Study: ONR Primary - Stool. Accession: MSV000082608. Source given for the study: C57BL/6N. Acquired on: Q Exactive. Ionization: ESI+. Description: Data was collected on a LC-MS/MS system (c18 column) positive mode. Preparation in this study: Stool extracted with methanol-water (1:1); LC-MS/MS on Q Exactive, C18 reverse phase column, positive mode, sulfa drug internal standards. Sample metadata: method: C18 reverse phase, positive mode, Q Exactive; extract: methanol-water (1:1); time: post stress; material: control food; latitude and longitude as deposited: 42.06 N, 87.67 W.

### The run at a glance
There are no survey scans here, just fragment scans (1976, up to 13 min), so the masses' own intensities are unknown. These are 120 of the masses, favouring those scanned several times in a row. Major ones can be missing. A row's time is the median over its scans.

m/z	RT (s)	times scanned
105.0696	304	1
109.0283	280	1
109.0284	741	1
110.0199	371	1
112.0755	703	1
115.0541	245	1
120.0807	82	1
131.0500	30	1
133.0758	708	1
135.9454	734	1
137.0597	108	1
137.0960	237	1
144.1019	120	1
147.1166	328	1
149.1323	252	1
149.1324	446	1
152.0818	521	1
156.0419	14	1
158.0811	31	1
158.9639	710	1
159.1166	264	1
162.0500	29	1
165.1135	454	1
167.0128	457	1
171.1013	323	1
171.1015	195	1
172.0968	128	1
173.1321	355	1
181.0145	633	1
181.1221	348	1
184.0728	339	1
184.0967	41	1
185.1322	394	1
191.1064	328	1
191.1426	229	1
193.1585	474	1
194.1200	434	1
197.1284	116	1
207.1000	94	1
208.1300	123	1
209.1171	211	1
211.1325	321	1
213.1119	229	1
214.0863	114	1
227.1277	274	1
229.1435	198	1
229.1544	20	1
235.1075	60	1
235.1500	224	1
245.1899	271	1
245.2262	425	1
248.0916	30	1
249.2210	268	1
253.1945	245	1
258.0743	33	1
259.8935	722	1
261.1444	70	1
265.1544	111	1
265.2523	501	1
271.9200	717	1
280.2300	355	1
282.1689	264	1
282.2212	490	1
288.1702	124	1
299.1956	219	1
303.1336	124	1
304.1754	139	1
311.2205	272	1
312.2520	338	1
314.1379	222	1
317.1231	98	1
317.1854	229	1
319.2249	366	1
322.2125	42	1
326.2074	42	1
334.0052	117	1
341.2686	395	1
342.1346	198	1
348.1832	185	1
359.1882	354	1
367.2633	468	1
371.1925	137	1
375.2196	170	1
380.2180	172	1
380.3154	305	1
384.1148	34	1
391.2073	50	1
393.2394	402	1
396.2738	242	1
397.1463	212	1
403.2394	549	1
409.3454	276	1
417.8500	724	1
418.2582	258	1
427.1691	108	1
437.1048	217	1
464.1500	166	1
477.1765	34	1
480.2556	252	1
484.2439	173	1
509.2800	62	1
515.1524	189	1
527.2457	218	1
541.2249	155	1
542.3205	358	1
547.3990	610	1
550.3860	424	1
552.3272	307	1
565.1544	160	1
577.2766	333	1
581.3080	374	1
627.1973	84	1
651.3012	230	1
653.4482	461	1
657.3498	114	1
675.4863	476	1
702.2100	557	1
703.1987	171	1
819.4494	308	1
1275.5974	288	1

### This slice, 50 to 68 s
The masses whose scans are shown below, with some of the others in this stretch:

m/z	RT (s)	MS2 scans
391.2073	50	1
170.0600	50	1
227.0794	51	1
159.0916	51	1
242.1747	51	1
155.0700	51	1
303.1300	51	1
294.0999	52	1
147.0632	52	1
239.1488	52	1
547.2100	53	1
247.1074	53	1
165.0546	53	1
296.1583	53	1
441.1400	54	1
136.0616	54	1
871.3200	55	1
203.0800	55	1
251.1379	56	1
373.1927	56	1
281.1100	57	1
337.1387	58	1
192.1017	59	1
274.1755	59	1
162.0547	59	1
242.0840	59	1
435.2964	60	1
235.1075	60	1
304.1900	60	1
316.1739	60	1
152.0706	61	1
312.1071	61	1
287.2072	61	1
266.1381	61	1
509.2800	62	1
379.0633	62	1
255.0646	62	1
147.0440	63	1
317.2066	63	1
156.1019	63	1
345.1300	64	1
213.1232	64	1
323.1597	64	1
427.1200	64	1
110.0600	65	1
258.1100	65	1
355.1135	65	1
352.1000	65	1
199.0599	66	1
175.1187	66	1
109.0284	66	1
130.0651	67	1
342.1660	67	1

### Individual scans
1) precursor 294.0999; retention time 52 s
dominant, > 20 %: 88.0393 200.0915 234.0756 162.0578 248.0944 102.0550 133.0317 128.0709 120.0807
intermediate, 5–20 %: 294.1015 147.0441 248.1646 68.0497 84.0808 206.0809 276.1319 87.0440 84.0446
Mass differences fit CH2O2 to 248.0944, C5H8O4 to 162.0578. Fragments with one fitting formula: 128.0709 C6H10NO2+, 120.0807 C8H10N+, 102.0550 C4H8NO2+, 88.0393 C3H6NO2+, 87.0440 C4H7O2+, 84.0808 C5H10N+, 84.0446 C4H6NO+, 68.0497 C4H6N+. Possible markers: 120.0807 (phenylalanine immonium).

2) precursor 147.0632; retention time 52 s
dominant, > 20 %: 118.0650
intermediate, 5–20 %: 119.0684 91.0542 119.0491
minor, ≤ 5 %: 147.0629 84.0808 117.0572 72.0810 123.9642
Unassigned.

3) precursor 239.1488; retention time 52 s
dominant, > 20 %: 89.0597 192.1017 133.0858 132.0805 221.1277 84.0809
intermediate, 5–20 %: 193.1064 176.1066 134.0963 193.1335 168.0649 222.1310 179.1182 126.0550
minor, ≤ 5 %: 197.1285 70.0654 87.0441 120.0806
Fragments with one fitting formula: 134.0963 C9H12N+, 133.0858 C6H13O3+, 132.0805 C9H10N+, 126.0550 C6H8NO2+, 89.0597 C4H9O2+, 84.0809 C5H10N+. Possible markers: 133.0858 (polyethylene glycol unit), 89.0597 (polyethylene glycol unit), 84.0809 (lysine or pipecolate immonium).

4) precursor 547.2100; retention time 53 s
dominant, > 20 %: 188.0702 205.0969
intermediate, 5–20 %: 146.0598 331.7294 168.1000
Candidate ion formulas, none certain: C21H36N2NaO13+ 0.13.

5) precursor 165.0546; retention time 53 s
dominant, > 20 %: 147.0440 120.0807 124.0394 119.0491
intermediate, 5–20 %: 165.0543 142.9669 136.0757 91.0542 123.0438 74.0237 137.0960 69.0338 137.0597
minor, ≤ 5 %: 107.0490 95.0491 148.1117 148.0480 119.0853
Mass differences fit H2O to 147.0440, CH2O2 to 119.0491. Fragments with one fitting formula: 124.0394 C6H6NO2+, 123.0438 C7H7O2+, 91.0542 C7H7+, 69.0338 C4H5O+.

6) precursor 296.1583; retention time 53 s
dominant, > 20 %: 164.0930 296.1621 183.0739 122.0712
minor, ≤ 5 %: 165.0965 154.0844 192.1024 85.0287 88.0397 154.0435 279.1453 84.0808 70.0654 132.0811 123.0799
The ion is C12H23N3NaO4+. This ion alone may not settle the call.

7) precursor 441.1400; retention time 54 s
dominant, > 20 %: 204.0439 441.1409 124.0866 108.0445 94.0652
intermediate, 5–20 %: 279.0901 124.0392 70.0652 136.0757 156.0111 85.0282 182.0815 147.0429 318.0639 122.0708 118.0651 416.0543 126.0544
Candidate ion formulas, none certain: C21H21N4O7+ 0.25. Fragments with one fitting formula: 136.0757 C8H10NO+, 124.0866 C6H10N3+, 124.0392 C6H6NO2+, 122.0708 C6H8N3+, 118.0651 C8H8N+, 108.0445 C6H6NO+, 94.0652 C6H8N+, 85.0282 C4H5O2+, 70.0652 C4H8N+.

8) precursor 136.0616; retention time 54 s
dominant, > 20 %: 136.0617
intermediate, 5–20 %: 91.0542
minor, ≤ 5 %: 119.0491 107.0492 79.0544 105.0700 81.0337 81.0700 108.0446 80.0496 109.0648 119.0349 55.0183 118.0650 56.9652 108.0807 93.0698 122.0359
Best ion formula, uncertain: C5H6N5+.

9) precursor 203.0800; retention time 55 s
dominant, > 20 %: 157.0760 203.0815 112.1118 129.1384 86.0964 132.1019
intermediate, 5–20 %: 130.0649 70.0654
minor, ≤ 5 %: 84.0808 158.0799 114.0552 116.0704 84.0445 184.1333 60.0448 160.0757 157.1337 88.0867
Likely formula C11H10N2O2 ([M+H]+, ion C11H11N2O2+).

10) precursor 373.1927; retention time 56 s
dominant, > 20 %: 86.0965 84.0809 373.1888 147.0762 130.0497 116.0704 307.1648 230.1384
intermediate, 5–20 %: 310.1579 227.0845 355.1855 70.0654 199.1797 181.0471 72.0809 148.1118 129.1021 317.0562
Fragments with one fitting formula: 148.1118 C10H14N+, 147.0762 C5H11N2O3+, 130.0497 C5H8NO3+, 129.1021 C6H13N2O+, 116.0704 C5H10NO2+, 86.0965 C5H12N+, 84.0809 C5H10N+, 72.0809 C4H10N+, 70.0654 C4H8N+. Possible markers: 86.0965 (leucine or isoleucine immonium), 84.0809 (lysine or pipecolate immonium).

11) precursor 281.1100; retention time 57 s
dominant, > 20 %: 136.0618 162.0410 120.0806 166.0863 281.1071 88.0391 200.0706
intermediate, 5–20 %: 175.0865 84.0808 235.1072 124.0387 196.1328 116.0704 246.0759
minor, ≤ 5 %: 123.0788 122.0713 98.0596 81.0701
Fragments with one fitting formula: 162.0410 C6H4N5O+, 136.0618 C5H6N5+, 120.0806 C8H10N+, 116.0704 C5H10NO2+, 88.0391 C3H6NO2+, 84.0808 C5H10N+. Possible markers: 136.0618 (protonated adenine), 120.0806 (phenylalanine immonium).

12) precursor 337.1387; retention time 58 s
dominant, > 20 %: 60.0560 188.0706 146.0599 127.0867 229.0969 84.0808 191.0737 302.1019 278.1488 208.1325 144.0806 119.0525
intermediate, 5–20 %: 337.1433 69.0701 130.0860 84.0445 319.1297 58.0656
Likely formula C16H20N2O6 ([M+H]+, ion C16H21N2O6+). This scan alone may not settle the call. Estimated probability 0.85.
Peaks:
- 58.0656 = C3H8N+
- 69.0701 = C5H9+
- 84.0445 = C4H6NO+
- 84.0808 = C5H10N+
- 127.0867 = C6H11N2O+
- 130.0860 = C6H12NO2+
- 144.0806 = C10H10N+ (C6H11NO6 lost)
- 146.0599 = C9H8NO+ (C7H13NO5 lost)
- 188.0706 = C11H10NO2+ (C5H11NO4 lost)
- 191.0737 = C14H9N+•
- 208.1325 = C12H18NO2+ (C4H3NO4 lost)
- 229.0969 = C13H13N2O2+ (C3H8O4 lost)
- 302.1019 = C16H16NO5+ (H2O + NH3 lost)
- 319.1297 = C16H19N2O5+ (H2O lost)

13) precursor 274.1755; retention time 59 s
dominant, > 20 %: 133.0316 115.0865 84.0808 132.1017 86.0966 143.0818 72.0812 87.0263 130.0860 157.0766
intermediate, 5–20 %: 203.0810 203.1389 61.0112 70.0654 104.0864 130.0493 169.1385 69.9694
Likely formula C12H23N3O4 ([M+H]+, ion C12H24N3O4+). Estimated probability 0.98.
Peaks:
- 70.0654 = C4H8N+
- 72.0812 = C4H10N+
- 84.0808 = C5H10N+ (C7H14N2O4 lost)
- 86.0966 = C5H12N+ (C7H12N2O4 lost)
- 115.0865 = C5H11N2O+ (C7H13NO3 lost)
- 130.0493 = C5H8NO3+ (C7H16N2O lost)
- 130.0860 = C6H12NO2+ (C6H12N2O2 lost)
- 132.1017 = C6H14NO2+ (C6H10N2O2 lost)
- 143.0818 = C6H11N2O2+ (C6H13NO2 lost)
- 157.0766 = C10H9N2+
- 203.1389 = C9H19N2O3+ (C3H5NO lost)
Chance of each structure for C12H23N3O4 [M+H]+:
- Ala-Ala-Leu, CC(C)CC(NC(=O)C(C)NC(=O)C(C)N)C(=O)O: 7%
- Ala-Ala-Ile, CCC(C)C(NC(=O)C(C)NC(=O)C(C)N)C(=O)O: 3%
- other: 90%

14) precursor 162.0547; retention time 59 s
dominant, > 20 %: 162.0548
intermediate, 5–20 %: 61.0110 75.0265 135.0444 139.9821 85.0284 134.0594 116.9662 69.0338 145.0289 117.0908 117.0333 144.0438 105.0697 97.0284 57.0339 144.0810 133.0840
The ion is C9H8NO2+.

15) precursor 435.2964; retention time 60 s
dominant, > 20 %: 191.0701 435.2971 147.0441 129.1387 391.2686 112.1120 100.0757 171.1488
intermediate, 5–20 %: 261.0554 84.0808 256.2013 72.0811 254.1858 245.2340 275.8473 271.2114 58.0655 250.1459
Candidate ion formulas, none certain: C23H39N4O4+ 0.31. Fragments with one fitting formula: 129.1387 C7H17N2+, 112.1120 C7H14N+, 100.0757 C5H10NO+, 84.0808 C5H10N+, 72.0811 C4H10N+, 58.0655 C3H8N+.

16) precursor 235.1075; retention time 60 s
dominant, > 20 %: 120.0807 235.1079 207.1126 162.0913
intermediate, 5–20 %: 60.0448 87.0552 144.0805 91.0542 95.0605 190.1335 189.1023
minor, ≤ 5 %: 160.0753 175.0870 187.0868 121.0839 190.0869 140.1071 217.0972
[M+H]+ of C12H14N2O3; a weak lead is CYCLO(-PHE-SER), O=C1NC(Cc2ccccc2)C(=O)NC1CO or something close to it. Estimated probability 0.61.
Peaks:
- 60.0448 = C2H6NO+ (C10H9NO2 lost)
- 87.0552 = C3H7N2O+ (C9H8O2 lost)
- 91.0542 = C7H7+ (C5H8N2O3 lost)
- 95.0605 = C5H7N2+ (C7H8O3 lost)
- 120.0807 = C8H10N+ (C4H5NO3 lost)
- 144.0805 = C10H10N+ (C2H5NO3 lost)
- 160.0753 = C10H10NO+ (C2H5NO2 lost)
- 162.0913 = C10H12NO+ (C2H3NO2 lost)
- 175.0870 = C10H11N2O+ (C2H4O2 lost)
- 189.1023 = C11H13N2O+ (CH2O2 lost)
- 207.1126 = C11H15N2O2+ (CO lost)
- 235.1079 = precursor

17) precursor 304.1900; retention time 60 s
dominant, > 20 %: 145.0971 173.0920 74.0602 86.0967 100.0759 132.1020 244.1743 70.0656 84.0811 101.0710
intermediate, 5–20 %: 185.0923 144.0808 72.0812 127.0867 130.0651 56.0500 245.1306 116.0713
Best ion formula, uncertain: C18H26NO3+. This ion alone may not settle the call.

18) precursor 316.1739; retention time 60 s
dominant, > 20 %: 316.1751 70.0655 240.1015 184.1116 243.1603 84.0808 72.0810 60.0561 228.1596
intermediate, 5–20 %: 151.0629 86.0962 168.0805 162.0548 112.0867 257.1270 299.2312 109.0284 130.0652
Fragments with one fitting formula: 130.0652 C9H8N+, 112.0867 C5H10N3+, 109.0284 C6H5O2+, 86.0962 C5H12N+, 84.0808 C5H10N+, 72.0810 C4H10N+, 70.0655 C4H8N+. Possible markers: 130.0652 (indole methylene), 86.0962 (leucine or isoleucine immonium), 84.0808 (lysine or pipecolate immonium).

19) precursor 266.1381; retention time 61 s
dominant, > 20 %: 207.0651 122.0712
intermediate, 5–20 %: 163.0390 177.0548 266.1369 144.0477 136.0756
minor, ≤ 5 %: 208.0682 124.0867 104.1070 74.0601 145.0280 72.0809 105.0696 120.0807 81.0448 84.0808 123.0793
Likely formula C14H20NO4 ([M]+, ion C14H20NO4+). Estimated probability 0.84.
Peaks:
- 136.0756 = C8H10NO+ (C6H10O3 lost)
- 163.0390 = C9H7O3+ (C5H13NO lost)
- 177.0548 = C10H9O3+ (C4H11NO lost)
- 207.0651 = C11H11O4+ (C3H9N lost)
- 266.1369 = precursor
Chance of each structure for C14H20NO4 [M]+:
- Caffeoylcholine, C[N+](C)(C)CCOC(=O)C=Cc1ccc(O)c(O)c1: 31%
- other: 69%

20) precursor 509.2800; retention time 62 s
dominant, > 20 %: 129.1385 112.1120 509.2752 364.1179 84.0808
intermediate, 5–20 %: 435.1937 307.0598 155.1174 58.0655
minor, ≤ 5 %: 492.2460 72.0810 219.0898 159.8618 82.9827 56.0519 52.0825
Fragments with one fitting formula: 129.1385 C7H17N2+, 112.1120 C7H14N+, 84.0808 C5H10N+, 58.0655 C3H8N+. Possible markers: 84.0808 (lysine or pipecolate immonium).

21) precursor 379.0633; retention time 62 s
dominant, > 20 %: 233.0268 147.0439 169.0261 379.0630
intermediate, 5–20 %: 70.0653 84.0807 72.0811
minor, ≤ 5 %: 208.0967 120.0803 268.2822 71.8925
Tentatively Coumaroyl + C6H9O8, O=C(C=Cc1ccc(O)cc1)OC(C(=O)O)C(O)C(O)C(O)C(=O)O (C15H16O10, [M+Na]+). Estimated probability 0.66.
Peaks:
- 147.0439 = C9H7O2+
- 169.0261 = C9H6NaO2+
- 233.0268 = C6H10NaO8+ (C9H6O2 lost)
- 379.0630 = precursor
Chance of each structure for C15H16O10 [M+Na]+:
- Coumaroyl + C6H9O8, O=C(C=Cc1ccc(O)cc1)OC(C(=O)O)C(O)C(O)C(O)C(=O)O: 66%
- other: 34%

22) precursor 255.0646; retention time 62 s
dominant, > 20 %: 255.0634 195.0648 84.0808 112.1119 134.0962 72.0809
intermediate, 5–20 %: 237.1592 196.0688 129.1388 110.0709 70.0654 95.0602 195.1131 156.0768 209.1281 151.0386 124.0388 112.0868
Fragments with one fitting formula: 112.0868 C5H10N3+, 110.0709 C5H8N3+, 95.0602 C5H7N2+, 84.0808 C5H10N+, 72.0809 C4H10N+, 70.0654 C4H8N+. Possible markers: 84.0808 (lysine or pipecolate immonium).

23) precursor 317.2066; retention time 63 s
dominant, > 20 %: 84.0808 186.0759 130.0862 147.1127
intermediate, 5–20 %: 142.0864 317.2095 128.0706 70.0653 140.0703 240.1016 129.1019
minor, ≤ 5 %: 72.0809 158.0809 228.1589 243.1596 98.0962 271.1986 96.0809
Likely formula C15H28N2O5 ([M+H]+, ion C15H29N2O5+). Estimated probability 0.77.
Peaks:
- 70.0653 = C4H8N+
- 72.0809 = C4H10N+
- 84.0808 = C5H10N+
- 128.0706 = C6H10NO2+ (C9H19NO3 lost)
- 129.1019 = C6H13N2O+ (C9H16O4 lost)
- 130.0862 = C6H12NO2+ (C9H17NO3 lost)
- 140.0703 = C7H10NO2+ (C8H19NO3 lost)
- 142.0864 = C7H12NO2+ (C8H17NO3 lost)
- 147.1127 = C6H15N2O2+ (C9H14O3 lost)
- 186.0759 = C8H12NO4+ (C7H17NO lost)
- 317.2095 = precursor
Chance of each structure for C15H28N2O5 [M+H]+:
- 9-[[(5S)-5-amino-5-carboxypentyl]amino]-9-oxononanoic acid, NC(CCCCNC(=O)CCCCCCCC(=O)O)C(=O)O: 13%
- 9-[[(1S)-5-amino-1-carboxypentyl]amino]-9-oxononanoic acid, NCCCCC(NC(=O)CCCCCCCC(=O)O)C(=O)O (in silico): 4%
- other: 83%

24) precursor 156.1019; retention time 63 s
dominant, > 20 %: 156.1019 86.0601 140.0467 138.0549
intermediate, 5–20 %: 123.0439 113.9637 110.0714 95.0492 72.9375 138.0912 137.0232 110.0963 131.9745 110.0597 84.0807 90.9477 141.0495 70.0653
Best ion formula, uncertain: C8H14NO2+. This ion alone may not settle the call.

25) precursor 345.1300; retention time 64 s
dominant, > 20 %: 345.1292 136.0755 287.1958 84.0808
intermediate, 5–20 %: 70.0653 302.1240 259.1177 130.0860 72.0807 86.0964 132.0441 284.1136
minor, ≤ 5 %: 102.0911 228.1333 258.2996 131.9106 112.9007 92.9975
Mass differences fit HNCO to 302.1240. Fragments with one fitting formula: 136.0755 C8H10NO+, 130.0860 C6H12NO2+, 102.0911 C5H12NO+, 86.0964 C5H12N+, 84.0808 C5H10N+, 72.0807 C4H10N+, 70.0653 C4H8N+. Possible markers: 136.0755 (tyrosine immonium), 84.0808 (lysine or pipecolate immonium), 70.0653 (proline immonium).

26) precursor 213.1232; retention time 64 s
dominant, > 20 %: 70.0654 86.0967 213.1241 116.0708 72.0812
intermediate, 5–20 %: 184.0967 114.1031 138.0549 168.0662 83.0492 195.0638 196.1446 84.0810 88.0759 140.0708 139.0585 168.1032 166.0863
[M+H]+ of C10H16N2O3; a weak lead is Pro-Pro, O=C(O)C1CCCN1C(=O)C1CCCN1 or something close to it. Estimated probability 0.50.
Peaks:
- 70.0654 = C4H8N+ (C6H9NO3 lost)
- 72.0812 = C4H10N+ (C6H7NO3 lost)
- 83.0492 = C5H7O+ (C5H10N2O2 lost)
- 84.0810 = C5H10N+ (C5H7NO3 lost)
- 86.0967 = C5H12N+ (C5H5NO3 lost)
- 88.0759 = C4H10NO+ (C6H7NO2 lost)
- 116.0708 = C5H10NO2+ (C5H7NO lost)
- 138.0549 = C7H8NO2+ (C3H9NO lost)
- 140.0708 = C7H10NO2+ (C3H7NO lost)
- 166.0863 = C9H12NO2+ (CH5NO lost)
- 168.0662 = C8H10NO3+ (C2H7N lost)
- 184.0967 = C9H14NO3+ (CH3N lost)
- 213.1241 = precursor

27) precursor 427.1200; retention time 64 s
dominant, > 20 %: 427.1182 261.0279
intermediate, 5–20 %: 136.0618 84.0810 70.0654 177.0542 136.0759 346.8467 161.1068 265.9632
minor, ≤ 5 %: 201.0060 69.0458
Candidate ion formulas, none certain: C15H19N6O9+ 0.09. Fragments with one fitting formula: 161.1068 C10H13N2+, 136.0759 C8H10NO+, 136.0618 C5H6N5+, 84.0810 C5H10N+, 70.0654 C4H8N+. Possible markers: 136.0759 (tyrosine immonium), 136.0618 (protonated adenine), 84.0810 (lysine or pipecolate immonium).

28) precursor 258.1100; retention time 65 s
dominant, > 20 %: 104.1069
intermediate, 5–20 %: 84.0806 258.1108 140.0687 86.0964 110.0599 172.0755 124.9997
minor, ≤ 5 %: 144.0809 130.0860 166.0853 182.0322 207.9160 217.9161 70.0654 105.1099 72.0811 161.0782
Best ion formula, uncertain: C8H21NO6P+. Estimated probability 0.83. Likely class: Glycerophospholipids.
Peaks:
- 84.0806 = C5H10N+
- 86.0964 = C5H12N+ (C3H9O6P lost)
- 104.1069 = C5H14NO+ (C3H7O5P lost)
- 110.0599 = C6H8NO+
- 124.9997 = C2H6O4P+ (C6H15NO2 lost)
- 130.0860 = C6H12NO2+
- 258.1108 = precursor

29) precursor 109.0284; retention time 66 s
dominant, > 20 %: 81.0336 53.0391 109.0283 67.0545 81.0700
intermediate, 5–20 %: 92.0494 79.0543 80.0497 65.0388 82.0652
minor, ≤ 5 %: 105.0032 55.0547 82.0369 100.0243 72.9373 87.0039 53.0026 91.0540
[M+H-H2O]+ of C6H6O3; a weak lead is 5-Hydroxymethyl-2-furancarboxaldehyde, O=Cc1ccc(CO)o1 or something close to it. Estimated probability 0.53.
Peaks:
- 53.0391 = C4H5+ (C2O2 lost)
- 65.0388 = C5H5+ (CO2 lost)
- 81.0336 = C5H5O+ (CO lost)
- 109.0283 = precursor
Chance of each structure:
- 5-Hydroxymethyl-2-furancarboxaldehyde, O=Cc1ccc(CO)o1 as [M+H-H2O]+: 26%
- 1,4-benzoquinone, O=C1C=CC(=O)C=C1 as [M+H]+: 4%
- other: 70%

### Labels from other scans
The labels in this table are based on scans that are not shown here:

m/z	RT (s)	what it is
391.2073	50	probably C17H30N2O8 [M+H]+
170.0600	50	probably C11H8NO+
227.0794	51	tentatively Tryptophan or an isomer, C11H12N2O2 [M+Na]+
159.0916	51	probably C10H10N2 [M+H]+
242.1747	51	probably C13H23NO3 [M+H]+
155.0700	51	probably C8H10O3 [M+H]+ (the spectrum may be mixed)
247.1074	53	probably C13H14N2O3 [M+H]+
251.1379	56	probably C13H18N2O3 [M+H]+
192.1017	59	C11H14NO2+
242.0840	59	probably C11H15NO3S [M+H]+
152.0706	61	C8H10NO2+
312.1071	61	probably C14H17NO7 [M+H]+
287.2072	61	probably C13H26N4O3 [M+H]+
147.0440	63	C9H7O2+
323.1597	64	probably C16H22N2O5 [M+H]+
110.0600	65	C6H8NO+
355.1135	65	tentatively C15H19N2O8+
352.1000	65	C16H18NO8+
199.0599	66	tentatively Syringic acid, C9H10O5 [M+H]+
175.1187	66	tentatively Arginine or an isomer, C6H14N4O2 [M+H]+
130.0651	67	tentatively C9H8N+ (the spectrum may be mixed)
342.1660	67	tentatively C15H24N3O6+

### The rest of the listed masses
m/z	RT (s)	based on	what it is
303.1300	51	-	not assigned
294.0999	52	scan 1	not assigned
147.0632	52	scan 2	not assigned
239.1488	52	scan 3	not assigned
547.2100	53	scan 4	not assigned
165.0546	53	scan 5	not assigned
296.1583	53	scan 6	probably C12H23N3NaO4+
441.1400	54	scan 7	not assigned
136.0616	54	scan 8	tentatively C5H6N5+
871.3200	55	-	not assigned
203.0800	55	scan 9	probably C11H10N2O2 [M+H]+
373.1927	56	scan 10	not assigned
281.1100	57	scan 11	not assigned
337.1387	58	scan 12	probably C16H20N2O6 [M+H]+
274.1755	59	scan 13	probably C12H23N3O4 [M+H]+
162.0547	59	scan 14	probably C9H8NO2+
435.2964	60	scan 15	not assigned
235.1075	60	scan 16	tentatively CYCLO(-PHE-SER) or an isomer, C12H14N2O3 [M+H]+
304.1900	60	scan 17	tentatively C18H26NO3+
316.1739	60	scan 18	not assigned
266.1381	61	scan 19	probably C14H20NO4 [M]+
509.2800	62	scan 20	not assigned
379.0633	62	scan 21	tentatively Coumaroyl + C6H9O8, C15H16O10 [M+Na]+
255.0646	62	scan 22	not assigned
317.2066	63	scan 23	probably C15H28N2O5 [M+H]+
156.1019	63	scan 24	tentatively C8H14NO2+
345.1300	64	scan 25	not assigned
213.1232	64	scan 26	tentatively Pro-Pro or an isomer, C10H16N2O3 [M+H]+
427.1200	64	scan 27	not assigned
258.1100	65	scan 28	tentatively C8H21NO6P+
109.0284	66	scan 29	tentatively 5-Hydroxymethyl-2-furancarboxaldehyde or an isomer, C6H6O3 [M+H-H2O]+